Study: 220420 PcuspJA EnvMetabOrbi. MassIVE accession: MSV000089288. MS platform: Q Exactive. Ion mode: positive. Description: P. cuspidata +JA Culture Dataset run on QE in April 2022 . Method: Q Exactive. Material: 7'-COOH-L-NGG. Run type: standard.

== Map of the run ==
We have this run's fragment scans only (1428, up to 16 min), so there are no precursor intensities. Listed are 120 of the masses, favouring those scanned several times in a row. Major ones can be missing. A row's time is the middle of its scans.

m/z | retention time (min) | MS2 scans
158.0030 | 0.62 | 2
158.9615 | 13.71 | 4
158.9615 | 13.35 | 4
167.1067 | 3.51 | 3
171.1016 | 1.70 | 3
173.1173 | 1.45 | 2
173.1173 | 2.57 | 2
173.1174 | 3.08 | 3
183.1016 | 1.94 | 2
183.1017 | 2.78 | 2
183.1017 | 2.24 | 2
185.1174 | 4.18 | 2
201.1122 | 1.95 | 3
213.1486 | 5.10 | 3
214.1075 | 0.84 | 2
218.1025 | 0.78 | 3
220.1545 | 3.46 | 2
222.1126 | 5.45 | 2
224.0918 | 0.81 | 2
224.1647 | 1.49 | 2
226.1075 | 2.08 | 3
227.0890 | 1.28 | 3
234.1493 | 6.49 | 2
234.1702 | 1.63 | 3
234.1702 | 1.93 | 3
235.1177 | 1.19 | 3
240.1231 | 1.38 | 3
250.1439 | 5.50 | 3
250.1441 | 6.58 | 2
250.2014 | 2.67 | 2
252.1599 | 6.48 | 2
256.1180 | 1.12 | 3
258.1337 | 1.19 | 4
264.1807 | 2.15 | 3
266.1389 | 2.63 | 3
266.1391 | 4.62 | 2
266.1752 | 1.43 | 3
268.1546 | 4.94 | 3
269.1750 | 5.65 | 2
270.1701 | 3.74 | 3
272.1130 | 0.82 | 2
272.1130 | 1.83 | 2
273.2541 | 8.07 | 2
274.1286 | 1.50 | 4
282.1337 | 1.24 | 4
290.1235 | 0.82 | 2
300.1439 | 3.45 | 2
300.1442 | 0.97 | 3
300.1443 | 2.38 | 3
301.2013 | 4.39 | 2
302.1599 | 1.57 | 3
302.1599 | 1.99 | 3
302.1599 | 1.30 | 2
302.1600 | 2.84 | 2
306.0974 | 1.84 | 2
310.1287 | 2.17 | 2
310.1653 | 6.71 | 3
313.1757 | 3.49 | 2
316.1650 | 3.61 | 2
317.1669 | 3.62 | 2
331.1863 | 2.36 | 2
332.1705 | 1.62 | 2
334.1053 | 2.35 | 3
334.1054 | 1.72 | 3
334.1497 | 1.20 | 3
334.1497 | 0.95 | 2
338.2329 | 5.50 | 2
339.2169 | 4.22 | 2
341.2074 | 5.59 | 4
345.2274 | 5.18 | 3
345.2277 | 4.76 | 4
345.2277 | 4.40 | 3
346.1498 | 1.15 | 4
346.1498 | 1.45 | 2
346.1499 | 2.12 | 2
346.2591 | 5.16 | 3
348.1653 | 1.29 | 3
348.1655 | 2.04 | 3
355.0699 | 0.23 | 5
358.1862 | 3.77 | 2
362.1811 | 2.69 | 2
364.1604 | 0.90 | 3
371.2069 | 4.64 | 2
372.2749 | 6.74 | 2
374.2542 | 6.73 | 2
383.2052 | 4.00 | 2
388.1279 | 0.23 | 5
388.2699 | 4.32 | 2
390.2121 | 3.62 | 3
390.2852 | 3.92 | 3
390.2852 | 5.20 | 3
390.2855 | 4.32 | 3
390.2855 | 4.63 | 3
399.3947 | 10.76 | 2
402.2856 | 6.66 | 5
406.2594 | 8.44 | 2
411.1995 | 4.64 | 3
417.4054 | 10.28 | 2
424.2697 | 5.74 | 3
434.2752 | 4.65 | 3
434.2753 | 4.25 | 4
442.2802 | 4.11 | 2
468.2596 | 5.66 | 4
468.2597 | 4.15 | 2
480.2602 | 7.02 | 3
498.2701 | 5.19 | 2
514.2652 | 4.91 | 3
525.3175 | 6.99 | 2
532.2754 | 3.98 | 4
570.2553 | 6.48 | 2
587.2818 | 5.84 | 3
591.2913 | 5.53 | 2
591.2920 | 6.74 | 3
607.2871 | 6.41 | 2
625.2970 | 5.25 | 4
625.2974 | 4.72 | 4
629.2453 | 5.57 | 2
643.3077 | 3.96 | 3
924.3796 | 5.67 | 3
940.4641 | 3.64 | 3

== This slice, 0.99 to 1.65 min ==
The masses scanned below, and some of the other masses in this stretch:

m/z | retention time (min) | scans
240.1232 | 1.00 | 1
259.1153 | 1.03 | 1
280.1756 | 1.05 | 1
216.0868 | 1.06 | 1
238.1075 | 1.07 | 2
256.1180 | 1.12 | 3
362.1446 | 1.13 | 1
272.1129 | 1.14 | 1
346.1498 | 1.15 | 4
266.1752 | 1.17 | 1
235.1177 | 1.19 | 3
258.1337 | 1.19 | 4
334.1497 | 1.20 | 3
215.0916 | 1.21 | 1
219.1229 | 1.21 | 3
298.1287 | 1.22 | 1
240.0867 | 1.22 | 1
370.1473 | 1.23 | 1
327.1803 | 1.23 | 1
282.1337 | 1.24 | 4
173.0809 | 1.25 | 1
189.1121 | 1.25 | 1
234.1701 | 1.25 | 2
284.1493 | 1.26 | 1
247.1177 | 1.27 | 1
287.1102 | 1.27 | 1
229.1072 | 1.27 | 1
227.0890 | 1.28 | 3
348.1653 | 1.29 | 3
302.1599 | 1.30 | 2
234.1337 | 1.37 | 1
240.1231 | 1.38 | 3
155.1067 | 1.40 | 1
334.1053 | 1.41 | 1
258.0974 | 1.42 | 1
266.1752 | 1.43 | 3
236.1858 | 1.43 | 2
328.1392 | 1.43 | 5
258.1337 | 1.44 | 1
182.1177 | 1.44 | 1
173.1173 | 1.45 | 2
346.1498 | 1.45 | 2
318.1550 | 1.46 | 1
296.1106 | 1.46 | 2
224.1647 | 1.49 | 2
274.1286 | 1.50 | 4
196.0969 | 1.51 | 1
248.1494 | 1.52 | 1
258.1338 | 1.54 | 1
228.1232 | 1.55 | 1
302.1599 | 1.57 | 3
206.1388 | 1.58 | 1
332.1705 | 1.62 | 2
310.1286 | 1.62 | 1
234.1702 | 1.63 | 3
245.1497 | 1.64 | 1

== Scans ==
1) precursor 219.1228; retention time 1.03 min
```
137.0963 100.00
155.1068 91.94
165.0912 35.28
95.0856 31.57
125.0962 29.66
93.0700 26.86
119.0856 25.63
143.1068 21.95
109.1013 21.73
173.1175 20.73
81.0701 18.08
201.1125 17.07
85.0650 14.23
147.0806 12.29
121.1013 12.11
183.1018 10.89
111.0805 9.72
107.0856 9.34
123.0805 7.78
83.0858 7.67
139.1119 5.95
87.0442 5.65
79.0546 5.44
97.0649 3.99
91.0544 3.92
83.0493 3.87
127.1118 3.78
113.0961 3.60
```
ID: Ion formula C10H19O5+; adduct and structure open.
Peak assignments:
201.1125: C10H17O4+
183.1018: C10H15O3+
173.1175: C9H17O3+
165.0912: C10H13O2+
155.1068: C9H15O2+
147.0806: C10H11O+
143.1068: C8H15O2+
139.1119: C9H15O+
125.0962: C8H13O+
123.0805: C8H11O+
119.0856: C9H11+
111.0805: C7H11O+
109.1013: C8H13+
107.0856: C8H11+
95.0856: C7H11+
93.0700: C7H9+
87.0442: C4H7O2+
85.0650: C5H9O+
83.0858: C6H11+
81.0701: C6H9+
79.0546: C6H7+

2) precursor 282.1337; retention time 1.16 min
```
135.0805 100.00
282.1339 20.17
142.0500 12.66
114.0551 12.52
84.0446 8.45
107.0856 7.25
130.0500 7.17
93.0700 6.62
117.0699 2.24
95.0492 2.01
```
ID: Ion formula C14H20NO5+; adduct and structure open. Likely class: Carboxylic acids and derivatives.
Peak assignments:
282.1339: C14H20NO5+ (precursor)
142.0500: C6H8NO3+
135.0805: C9H11O+
130.0500: C5H8NO3+
114.0551: C5H8NO2+
107.0856: C8H11+
93.0700: C7H9+
84.0446: C4H6NO+

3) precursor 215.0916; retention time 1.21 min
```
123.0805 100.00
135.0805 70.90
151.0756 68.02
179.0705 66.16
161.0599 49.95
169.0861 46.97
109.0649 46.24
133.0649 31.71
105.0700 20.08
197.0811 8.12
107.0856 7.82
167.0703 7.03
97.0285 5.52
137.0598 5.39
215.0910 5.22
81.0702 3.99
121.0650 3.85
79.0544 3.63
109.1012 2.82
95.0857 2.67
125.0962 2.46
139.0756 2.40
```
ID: Ion C10H15O5+, likely [M+H]+ of C10H14O5; structure open.
Peak assignments:
215.0910: C10H15O5+ (precursor)
197.0811: C10H13O4+
179.0705: C10H11O3+
169.0861: C9H13O3+
167.0703: C9H11O3+
161.0599: C10H9O2+
151.0756: C9H11O2+
137.0598: C8H9O2+
135.0805: C9H11O+
133.0649: C9H9O+
123.0805: C8H11O+
109.0649: C7H9O+
107.0856: C8H11+
105.0700: C8H9+
97.0285: C5H5O2+

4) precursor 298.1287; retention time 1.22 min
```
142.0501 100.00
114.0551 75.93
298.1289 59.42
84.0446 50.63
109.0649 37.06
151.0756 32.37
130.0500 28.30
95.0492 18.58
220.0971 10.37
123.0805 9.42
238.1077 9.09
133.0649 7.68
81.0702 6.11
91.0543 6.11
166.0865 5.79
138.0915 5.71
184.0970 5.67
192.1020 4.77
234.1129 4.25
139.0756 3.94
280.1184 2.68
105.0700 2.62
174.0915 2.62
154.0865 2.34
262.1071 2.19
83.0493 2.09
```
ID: Ion formula C14H20NO6+; adduct and structure open. Likely class: Carboxylic acids and derivatives.
Peak assignments:
298.1289: C14H20NO6+ (precursor)
238.1077: C12H16NO4+
234.1129: C13H16NO3+
220.0971: C12H14NO3+
192.1020: C11H14NO2+
184.0970: C9H14NO3+
166.0865: C9H12NO2+
151.0756: C9H11O2+
142.0501: C6H8NO3+
138.0915: C8H12NO+
133.0649: C9H9O+
130.0500: C5H8NO3+
123.0805: C8H11O+
114.0551: C5H8NO2+
109.0649: C7H9O+
95.0492: C6H7O+
91.0543: C7H7+
84.0446: C4H6NO+
81.0702: C6H9+

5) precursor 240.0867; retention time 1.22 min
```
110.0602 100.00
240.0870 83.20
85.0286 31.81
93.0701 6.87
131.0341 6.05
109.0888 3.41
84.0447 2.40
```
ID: Ion formula C11H14NO5+; adduct and structure open.
Peak assignments:
240.0870: C11H14NO5+ (precursor)
131.0341: C5H7O4+
110.0602: C6H8NO+
93.0701: C7H9+
85.0286: C4H5O2+

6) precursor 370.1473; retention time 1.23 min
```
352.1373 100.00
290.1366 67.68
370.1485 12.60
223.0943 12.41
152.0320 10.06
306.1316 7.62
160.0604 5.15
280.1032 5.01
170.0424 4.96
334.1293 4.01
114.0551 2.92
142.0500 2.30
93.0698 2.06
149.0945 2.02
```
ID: Tentative composition C15H25NNaO8+. Another ion of the same compound would help confirm this.
Peak assignments:
370.1485: C15H25NNaO8+ (precursor)
352.1373: C15H23NNaO7+
306.1316: C14H21NNaO5+
290.1366: C14H21NNaO4+
280.1032: C10H18NO8+
223.0943: C10H16NaO4+
170.0424: C5H9NNaO4+
160.0604: C6H10NO4+
152.0320: C5H7NNaO3+

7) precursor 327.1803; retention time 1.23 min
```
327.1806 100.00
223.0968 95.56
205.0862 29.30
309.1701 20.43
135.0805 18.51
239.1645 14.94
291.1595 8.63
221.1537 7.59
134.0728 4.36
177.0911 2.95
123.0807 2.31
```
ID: Tentative composition C17H27O6+.
Peak assignments:
327.1806: C17H27O6+ (precursor)
309.1701: C17H25O5+
291.1595: C17H23O4+
239.1645: C14H23O3+
223.0968: C12H15O4+
221.1537: C14H21O2+
135.0805: C9H11O+
Structure candidates for C17H26O6 [M+H]+, most likely first:
CCOC(=O)CC1CCC2OC3OC(C)(C)OC3C2C1C(C)=O (0.14)
CCOC(=O)C=C(C)CC1OCC(CC=O)C2OC(C)(C)OC12 (0.08)
other (0.78)

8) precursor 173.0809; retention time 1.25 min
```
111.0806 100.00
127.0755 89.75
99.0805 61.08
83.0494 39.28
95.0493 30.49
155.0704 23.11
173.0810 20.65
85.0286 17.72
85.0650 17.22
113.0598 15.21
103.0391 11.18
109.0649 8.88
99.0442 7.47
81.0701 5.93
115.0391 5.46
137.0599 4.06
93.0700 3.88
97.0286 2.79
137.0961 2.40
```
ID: Ion formula C8H13O4+; adduct and structure open.
Peak assignments:
173.0810: C8H13O4+ (precursor)
155.0704: C8H11O3+
137.0599: C8H9O2+
127.0755: C7H11O2+
115.0391: C5H7O3+
113.0598: C6H9O2+
111.0806: C7H11O+
109.0649: C7H9O+
103.0391: C4H7O3+
99.0805: C6H11O+
99.0442: C5H7O2+
95.0493: C6H7O+
85.0650: C5H9O+
85.0286: C4H5O2+
83.0494: C5H7O+
81.0701: C6H9+

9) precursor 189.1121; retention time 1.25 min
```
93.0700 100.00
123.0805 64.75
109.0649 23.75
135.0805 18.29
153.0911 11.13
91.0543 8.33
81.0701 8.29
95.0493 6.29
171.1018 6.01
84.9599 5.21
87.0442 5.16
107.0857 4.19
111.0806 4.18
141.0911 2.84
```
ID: Ion formula C9H17O4+; adduct and structure open.
Peak assignments:
171.1018: C9H15O3+
153.0911: C9H13O2+
135.0805: C9H11O+
123.0805: C8H11O+
111.0806: C7H11O+
109.0649: C7H9O+
107.0857: C8H11+
95.0493: C6H7O+
93.0700: C7H9+
91.0543: C7H7+
87.0442: C4H7O2+
81.0701: C6H9+

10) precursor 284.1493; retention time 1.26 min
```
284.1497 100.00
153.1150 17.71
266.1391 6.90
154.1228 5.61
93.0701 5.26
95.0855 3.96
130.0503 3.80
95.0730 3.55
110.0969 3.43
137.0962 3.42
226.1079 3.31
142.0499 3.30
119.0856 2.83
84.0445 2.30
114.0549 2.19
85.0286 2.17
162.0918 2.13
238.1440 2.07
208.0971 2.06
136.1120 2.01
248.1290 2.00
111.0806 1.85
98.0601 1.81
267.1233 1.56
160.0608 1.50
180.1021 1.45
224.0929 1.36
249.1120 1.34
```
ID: Ion formula C14H22NO5+; adduct and structure open.
Peak assignments:
284.1497: C14H22NO5+ (precursor)
267.1233: C14H19O5+
266.1391: C14H20NO4+
249.1120: C14H17O4+
248.1290: C14H18NO3+
238.1440: C13H20NO3+
226.1079: C11H16NO4+
224.0929: C11H14NO4+
208.0971: C11H14NO3+
180.1021: C10H14NO2+
162.0918: C10H12NO+
160.0608: C6H10NO4+
154.1228: C9H16NO+
142.0499: C6H8NO3+
136.1120: C9H14N+
130.0503: C5H8NO3+
119.0856: C9H11+
114.0549: C5H8NO2+
111.0806: C7H11O+
110.0969: C7H12N+
98.0601: C5H8NO+
95.0855: C7H11+
93.0701: C7H9+
85.0286: C4H5O2+
84.0445: C4H6NO+

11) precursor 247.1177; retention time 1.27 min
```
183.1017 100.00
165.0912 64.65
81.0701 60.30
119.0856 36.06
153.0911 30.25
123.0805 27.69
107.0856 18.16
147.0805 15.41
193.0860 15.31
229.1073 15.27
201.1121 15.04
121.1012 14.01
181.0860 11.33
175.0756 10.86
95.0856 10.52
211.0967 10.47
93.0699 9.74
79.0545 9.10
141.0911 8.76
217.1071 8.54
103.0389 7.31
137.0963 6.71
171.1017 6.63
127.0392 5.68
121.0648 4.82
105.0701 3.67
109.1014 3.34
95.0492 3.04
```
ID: Ion C11H19O6+, likely [M+H]+ of C11H18O6; structure open.
Peak assignments:
229.1073: C11H17O5+
217.1071: C10H17O5+
211.0967: C11H15O4+
201.1121: C10H17O4+
193.0860: C11H13O3+
183.1017: C10H15O3+
181.0860: C10H13O3+
175.0756: C11H11O2+
171.1017: C9H15O3+
165.0912: C10H13O2+
153.0911: C9H13O2+
147.0805: C10H11O+
141.0911: C8H13O2+
127.0392: C6H7O3+
123.0805: C8H11O+
121.0648: C8H9O+
119.0856: C9H11+
107.0856: C8H11+
103.0389: C4H7O3+
95.0856: C7H11+
93.0699: C7H9+
81.0701: C6H9+
79.0545: C6H7+

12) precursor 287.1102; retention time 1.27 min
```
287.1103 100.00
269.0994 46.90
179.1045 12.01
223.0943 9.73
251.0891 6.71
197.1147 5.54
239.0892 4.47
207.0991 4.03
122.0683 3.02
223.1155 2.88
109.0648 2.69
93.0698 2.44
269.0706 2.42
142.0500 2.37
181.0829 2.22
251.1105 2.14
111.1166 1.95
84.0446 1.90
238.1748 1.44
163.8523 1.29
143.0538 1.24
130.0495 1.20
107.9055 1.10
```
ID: Ion formula C11H20NaO7+; adduct and structure open. Another ion of the same compound would help confirm this.
Peak assignments:
287.1103: C11H20NaO7+ (precursor)
269.0994: C11H18NaO6+
239.0892: C10H16NaO5+
223.0943: C10H16NaO4+
207.0991: C10H16NaO3+
197.1147: C9H18NaO3+
181.0829: C8H14NaO3+
179.1045: C9H16NaO2+
111.1166: C8H15+
109.0648: C7H9O+
93.0698: C7H9+

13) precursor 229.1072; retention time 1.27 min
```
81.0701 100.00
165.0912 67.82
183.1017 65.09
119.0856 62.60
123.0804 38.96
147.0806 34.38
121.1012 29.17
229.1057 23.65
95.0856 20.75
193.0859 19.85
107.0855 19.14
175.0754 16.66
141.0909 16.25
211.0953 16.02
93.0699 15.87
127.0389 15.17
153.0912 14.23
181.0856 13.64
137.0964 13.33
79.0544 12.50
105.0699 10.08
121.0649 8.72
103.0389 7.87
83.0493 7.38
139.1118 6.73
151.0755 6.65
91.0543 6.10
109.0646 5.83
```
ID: Elutes with scan 11, and together they fit one molecule, C11H18O6, as [M+H]+ there and [M+H-H2O]+ here. The ion is then C11H17O5+.
Peak assignments:
229.1057: C11H17O5+ (precursor)
193.0859: C11H13O3+
183.1017: C10H15O3+
181.0856: C10H13O3+
175.0754: C11H11O2+
165.0912: C10H13O2+
153.0912: C9H13O2+
151.0755: C9H11O2+
147.0806: C10H11O+
141.0909: C8H13O2+
139.1118: C9H15O+
127.0389: C6H7O3+
123.0804: C8H11O+
121.0649: C8H9O+
119.0856: C9H11+
109.0646: C7H9O+
107.0855: C8H11+
105.0699: C8H9+
103.0389: C4H7O3+
95.0856: C7H11+
93.0699: C7H9+
91.0543: C7H7+
83.0493: C5H7O+
81.0701: C6H9+
79.0544: C6H7+

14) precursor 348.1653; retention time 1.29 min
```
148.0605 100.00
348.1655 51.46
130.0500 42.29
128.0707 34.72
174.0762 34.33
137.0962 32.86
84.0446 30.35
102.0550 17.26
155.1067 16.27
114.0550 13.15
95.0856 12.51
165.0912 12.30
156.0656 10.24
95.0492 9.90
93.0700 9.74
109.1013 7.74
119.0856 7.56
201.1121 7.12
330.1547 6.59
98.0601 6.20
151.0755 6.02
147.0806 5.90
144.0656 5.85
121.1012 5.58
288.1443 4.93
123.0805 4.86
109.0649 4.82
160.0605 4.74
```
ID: Ion C15H26NO8+, likely [M+H]+ of C15H25NO8; structure open. Likely class: Carboxylic acids and derivatives.
Peak assignments:
348.1655: C15H26NO8+ (precursor)
330.1547: C15H24NO7+
288.1443: C13H22NO6+
201.1121: C10H17O4+
174.0762: C7H12NO4+
165.0912: C10H13O2+
160.0605: C6H10NO4+
156.0656: C7H10NO3+
155.1067: C9H15O2+
151.0755: C9H11O2+
148.0605: C5H10NO4+
147.0806: C10H11O+
144.0656: C6H10NO3+
130.0500: C5H8NO3+
128.0707: C6H10NO2+
123.0805: C8H11O+
119.0856: C9H11+
114.0550: C5H8NO2+
109.1013: C8H13+
109.0649: C7H9O+
102.0550: C4H8NO2+
98.0601: C5H8NO+
95.0856: C7H11+
95.0492: C6H7O+
93.0700: C7H9+
84.0446: C4H6NO+

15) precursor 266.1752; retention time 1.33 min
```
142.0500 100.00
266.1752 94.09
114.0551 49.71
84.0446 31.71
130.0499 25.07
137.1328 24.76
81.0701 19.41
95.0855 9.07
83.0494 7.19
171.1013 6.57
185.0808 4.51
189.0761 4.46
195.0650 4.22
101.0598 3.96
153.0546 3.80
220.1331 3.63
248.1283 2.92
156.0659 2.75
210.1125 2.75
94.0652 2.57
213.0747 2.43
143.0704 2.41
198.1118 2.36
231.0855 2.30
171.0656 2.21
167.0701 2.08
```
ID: Ion C15H24NO3+, likely [M+H]+ of C15H23NO3; structure open.
Peak assignments:
266.1752: C15H24NO3+ (precursor)
171.1013: C9H15O3+
142.0500: C6H8NO3+
137.1328: C10H17+
130.0499: C5H8NO3+
114.0551: C5H8NO2+
95.0855: C7H11+
84.0446: C4H6NO+
83.0494: C5H7O+
81.0701: C6H9+
Structure candidates, most likely first:
CC(C)=CCCC(C)=CCN1C(=O)CCC1C(=O)O as [M+H]+ (in silico) (0.16)
N-geranyl-L-glutamic acid, CC(C)=CCCC(C)=CCNC(CCC(=O)O)C(=O)O as [M+H-H2O]+ (0.09)
CC(C)=CCCC(C)=CCN1CC(C(=O)O)CC1=O as [M+H]+ (0.04)
other (0.71)

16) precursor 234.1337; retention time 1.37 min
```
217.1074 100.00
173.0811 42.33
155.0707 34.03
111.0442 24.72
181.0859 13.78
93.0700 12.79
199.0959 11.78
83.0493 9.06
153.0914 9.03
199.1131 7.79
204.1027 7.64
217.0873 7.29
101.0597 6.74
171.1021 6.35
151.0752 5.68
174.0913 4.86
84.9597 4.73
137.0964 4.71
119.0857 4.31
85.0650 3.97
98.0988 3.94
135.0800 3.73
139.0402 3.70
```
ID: Ion formula C10H20NO5+; adduct and structure open.
Peak assignments:
217.1074: C10H17O5+
199.0959: C10H15O4+
181.0859: C10H13O3+
173.0811: C8H13O4+
171.1021: C9H15O3+
155.0707: C8H11O3+
153.0914: C9H13O2+
151.0752: C9H11O2+
119.0857: C9H11+
111.0442: C6H7O2+
101.0597: C5H9O2+
93.0700: C7H9+
83.0493: C5H7O+

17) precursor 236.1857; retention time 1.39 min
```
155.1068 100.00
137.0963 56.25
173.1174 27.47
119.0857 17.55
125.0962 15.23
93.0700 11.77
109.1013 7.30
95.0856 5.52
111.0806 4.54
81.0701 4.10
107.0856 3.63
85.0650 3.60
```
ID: Ion formula C11H26NO4+; adduct and structure open.
Peak assignments:
173.1174: C9H17O3+
155.1068: C9H15O2+
125.0962: C8H13O+
119.0857: C9H11+
111.0806: C7H11O+
109.1013: C8H13+
95.0856: C7H11+
93.0700: C7H9+
81.0701: C6H9+

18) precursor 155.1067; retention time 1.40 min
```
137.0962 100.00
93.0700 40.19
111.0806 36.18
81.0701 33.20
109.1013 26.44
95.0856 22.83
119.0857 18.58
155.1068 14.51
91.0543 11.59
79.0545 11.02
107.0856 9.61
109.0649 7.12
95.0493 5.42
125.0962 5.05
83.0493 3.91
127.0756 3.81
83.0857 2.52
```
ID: Ion formula C9H15O2+; adduct and structure open.
Peak assignments:
155.1068: C9H15O2+ (precursor)
125.0962: C8H13O+
119.0857: C9H11+
111.0806: C7H11O+
109.1013: C8H13+
109.0649: C7H9O+
107.0856: C8H11+
95.0856: C7H11+
95.0493: C6H7O+
93.0700: C7H9+
91.0543: C7H7+
81.0701: C6H9+
79.0545: C6H7+

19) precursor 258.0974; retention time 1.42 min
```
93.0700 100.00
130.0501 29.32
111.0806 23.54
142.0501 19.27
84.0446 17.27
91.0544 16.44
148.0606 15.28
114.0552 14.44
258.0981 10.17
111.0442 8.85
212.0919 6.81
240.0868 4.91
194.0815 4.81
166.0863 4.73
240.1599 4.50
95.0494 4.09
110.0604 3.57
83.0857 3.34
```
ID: Ion C11H16NO6+, likely [M+H]+ of C11H15NO6; structure open. Likely class: Carboxylic acids and derivatives.
Peak assignments:
258.0981: C11H16NO6+ (precursor)
240.0868: C11H14NO5+
212.0919: C10H14NO4+
194.0815: C10H12NO3+
166.0863: C9H12NO2+
148.0606: C5H10NO4+
142.0501: C6H8NO3+
130.0501: C5H8NO3+
114.0552: C5H8NO2+
111.0806: C7H11O+
111.0442: C6H7O2+
95.0494: C6H7O+
93.0700: C7H9+
91.0544: C7H7+
84.0446: C4H6NO+
Structure candidates for C11H15NO6 [M+H]+, most likely first:
O=C(O)CCC(NCc1ccc(CO)o1)C(=O)O (0.16)
other (0.84)

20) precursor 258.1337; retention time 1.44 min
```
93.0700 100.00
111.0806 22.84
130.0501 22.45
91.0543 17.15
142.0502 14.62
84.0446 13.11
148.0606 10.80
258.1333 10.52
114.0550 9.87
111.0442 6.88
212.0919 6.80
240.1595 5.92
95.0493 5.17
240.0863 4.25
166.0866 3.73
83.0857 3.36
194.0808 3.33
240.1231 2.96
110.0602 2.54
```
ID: Ion formula C12H20NO5+; adduct and structure open. Likely class: Carboxylic acids and derivatives.
Peak assignments:
258.1333: C12H20NO5+ (precursor)
212.0919: C10H14NO4+
148.0606: C5H10NO4+
142.0502: C6H8NO3+
130.0501: C5H8NO3+
114.0550: C5H8NO2+
111.0806: C7H11O+
111.0442: C6H7O2+
95.0493: C6H7O+
93.0700: C7H9+
91.0543: C7H7+
84.0446: C4H6NO+

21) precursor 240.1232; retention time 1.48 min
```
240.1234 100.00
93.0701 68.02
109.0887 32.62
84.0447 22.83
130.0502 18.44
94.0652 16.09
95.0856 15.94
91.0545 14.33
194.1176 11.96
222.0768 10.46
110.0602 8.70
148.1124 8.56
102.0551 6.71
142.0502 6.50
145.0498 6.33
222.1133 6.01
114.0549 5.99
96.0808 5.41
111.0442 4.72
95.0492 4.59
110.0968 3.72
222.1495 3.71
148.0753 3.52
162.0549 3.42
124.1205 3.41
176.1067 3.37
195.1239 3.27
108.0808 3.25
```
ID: Ion formula C12H18NO4+; adduct and structure open. Likely class: Carboxylic acids and derivatives.
Peak assignments:
240.1234: C12H18NO4+ (precursor)
222.1133: C12H16NO3+
194.1176: C11H16NO2+
176.1067: C11H14NO+
162.0549: C9H8NO2+
148.1124: C10H14N+
148.0753: C9H10NO+
145.0498: C6H9O4+
142.0502: C6H8NO3+
130.0502: C5H8NO3+
114.0549: C5H8NO2+
111.0442: C6H7O2+
110.0968: C7H12N+
110.0602: C6H8NO+
108.0808: C7H10N+
102.0551: C4H8NO2+
96.0808: C6H10N+
95.0856: C7H11+
95.0492: C6H7O+
94.0652: C6H8N+
93.0701: C7H9+
91.0545: C7H7+
84.0447: C4H6NO+

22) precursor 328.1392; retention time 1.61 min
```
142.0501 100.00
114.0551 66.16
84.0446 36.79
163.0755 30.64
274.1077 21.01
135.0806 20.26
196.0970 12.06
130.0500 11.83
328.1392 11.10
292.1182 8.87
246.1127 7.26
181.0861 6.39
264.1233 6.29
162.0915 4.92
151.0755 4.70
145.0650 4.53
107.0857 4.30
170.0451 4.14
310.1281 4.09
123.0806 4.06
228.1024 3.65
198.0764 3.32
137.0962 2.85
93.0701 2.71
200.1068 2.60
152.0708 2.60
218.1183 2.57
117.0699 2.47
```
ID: Ion C15H22NO7+, likely [M+H]+ of C15H21NO7; structure open. Likely class: Carboxylic acids and derivatives.
Peak assignments:
328.1392: C15H22NO7+ (precursor)
310.1281: C15H20NO6+
292.1182: C15H18NO5+
274.1077: C15H16NO4+
264.1233: C14H18NO4+
246.1127: C14H16NO3+
196.0970: C10H14NO3+
181.0861: C10H13O3+
170.0451: C7H8NO4+
163.0755: C10H11O2+
162.0915: C10H12NO+
151.0755: C9H11O2+
145.0650: C10H9O+
142.0501: C6H8NO3+
135.0806: C9H11O+
130.0500: C5H8NO3+
123.0806: C8H11O+
114.0551: C5H8NO2+
107.0857: C8H11+
84.0446: C4H6NO+

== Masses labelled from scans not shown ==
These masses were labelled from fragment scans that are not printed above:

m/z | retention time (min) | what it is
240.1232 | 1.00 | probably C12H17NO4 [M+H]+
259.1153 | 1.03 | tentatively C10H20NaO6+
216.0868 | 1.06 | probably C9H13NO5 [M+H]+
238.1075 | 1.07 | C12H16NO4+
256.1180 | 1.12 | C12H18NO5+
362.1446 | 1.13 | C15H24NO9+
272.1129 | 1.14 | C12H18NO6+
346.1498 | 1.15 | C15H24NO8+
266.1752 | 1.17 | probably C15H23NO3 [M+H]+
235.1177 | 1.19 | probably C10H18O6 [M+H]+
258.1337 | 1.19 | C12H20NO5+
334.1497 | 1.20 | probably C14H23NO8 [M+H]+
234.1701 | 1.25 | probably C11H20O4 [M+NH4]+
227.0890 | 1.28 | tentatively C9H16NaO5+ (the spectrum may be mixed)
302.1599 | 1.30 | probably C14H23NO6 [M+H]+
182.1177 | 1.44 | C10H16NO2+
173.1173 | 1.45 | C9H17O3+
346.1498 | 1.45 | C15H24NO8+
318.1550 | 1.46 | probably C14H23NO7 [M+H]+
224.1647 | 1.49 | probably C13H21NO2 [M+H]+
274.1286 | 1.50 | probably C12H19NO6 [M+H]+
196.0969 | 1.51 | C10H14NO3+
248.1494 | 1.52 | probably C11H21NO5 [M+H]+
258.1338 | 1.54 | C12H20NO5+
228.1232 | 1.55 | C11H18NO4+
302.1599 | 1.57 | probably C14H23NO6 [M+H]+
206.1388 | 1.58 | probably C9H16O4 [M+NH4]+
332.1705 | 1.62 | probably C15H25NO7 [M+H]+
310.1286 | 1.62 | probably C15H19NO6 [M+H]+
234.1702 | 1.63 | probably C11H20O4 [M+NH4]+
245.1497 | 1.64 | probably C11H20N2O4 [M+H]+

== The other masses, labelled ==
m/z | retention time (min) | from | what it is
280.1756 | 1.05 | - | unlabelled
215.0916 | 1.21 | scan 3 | probably C10H14O5 [M+H]+
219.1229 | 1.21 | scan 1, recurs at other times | C10H19O5+ (perhaps background, or a peak's tail)
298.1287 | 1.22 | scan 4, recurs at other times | C14H20NO6+ (perhaps background, or a peak's tail)
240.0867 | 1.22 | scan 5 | C11H14NO5+
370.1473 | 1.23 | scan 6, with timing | probably [M+Na]+ of the molecule that gives 348.1653 (C15H25NO8)
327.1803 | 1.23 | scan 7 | tentatively C17H27O6+
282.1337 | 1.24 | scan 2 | C14H20NO5+
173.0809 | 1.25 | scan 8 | C8H13O4+
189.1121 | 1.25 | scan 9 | C9H17O4+
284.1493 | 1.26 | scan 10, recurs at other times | C14H22NO5+ (perhaps background, or a peak's tail)
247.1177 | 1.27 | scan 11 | probably C11H18O6 [M+H]+
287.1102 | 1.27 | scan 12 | probably C11H20NaO7+
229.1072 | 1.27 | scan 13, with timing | probably [M+H-H2O]+ of the molecule that gives 247.1177 (C11H18O6)
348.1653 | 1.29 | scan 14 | probably C15H25NO8 [M+H]+
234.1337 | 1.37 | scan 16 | C10H20NO5+
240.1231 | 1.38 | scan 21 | C12H18NO4+
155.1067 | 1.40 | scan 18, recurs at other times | C9H15O2+ (perhaps background, or a peak's tail)
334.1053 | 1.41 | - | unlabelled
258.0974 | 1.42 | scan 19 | probably C11H15NO6 [M+H]+
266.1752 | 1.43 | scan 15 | probably C15H23NO3 [M+H]+
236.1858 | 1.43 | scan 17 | C11H26NO4+
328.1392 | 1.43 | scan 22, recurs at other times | probably C15H21NO7 [M+H]+ (perhaps background, or a peak's tail)
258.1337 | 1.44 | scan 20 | C12H20NO5+
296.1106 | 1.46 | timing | probably [M+Na]+ of the molecule that gives 274.1286 (C12H19NO6)

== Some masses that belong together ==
- At 1.27 min, 2 masses probably come from one molecule, C11H18O6: 247.1177 [M+H]+ and 229.1072 [M+H-H2O]+.
- At 1.29 min, 2 masses probably come from one molecule, C15H25NO8: 348.1653 [M+H]+ and 370.1473 [M+Na]+.
- At 1.50 min, 2 masses probably come from one molecule, C12H19NO6: 274.1286 [M+H]+ and 296.1106 [M+Na]+.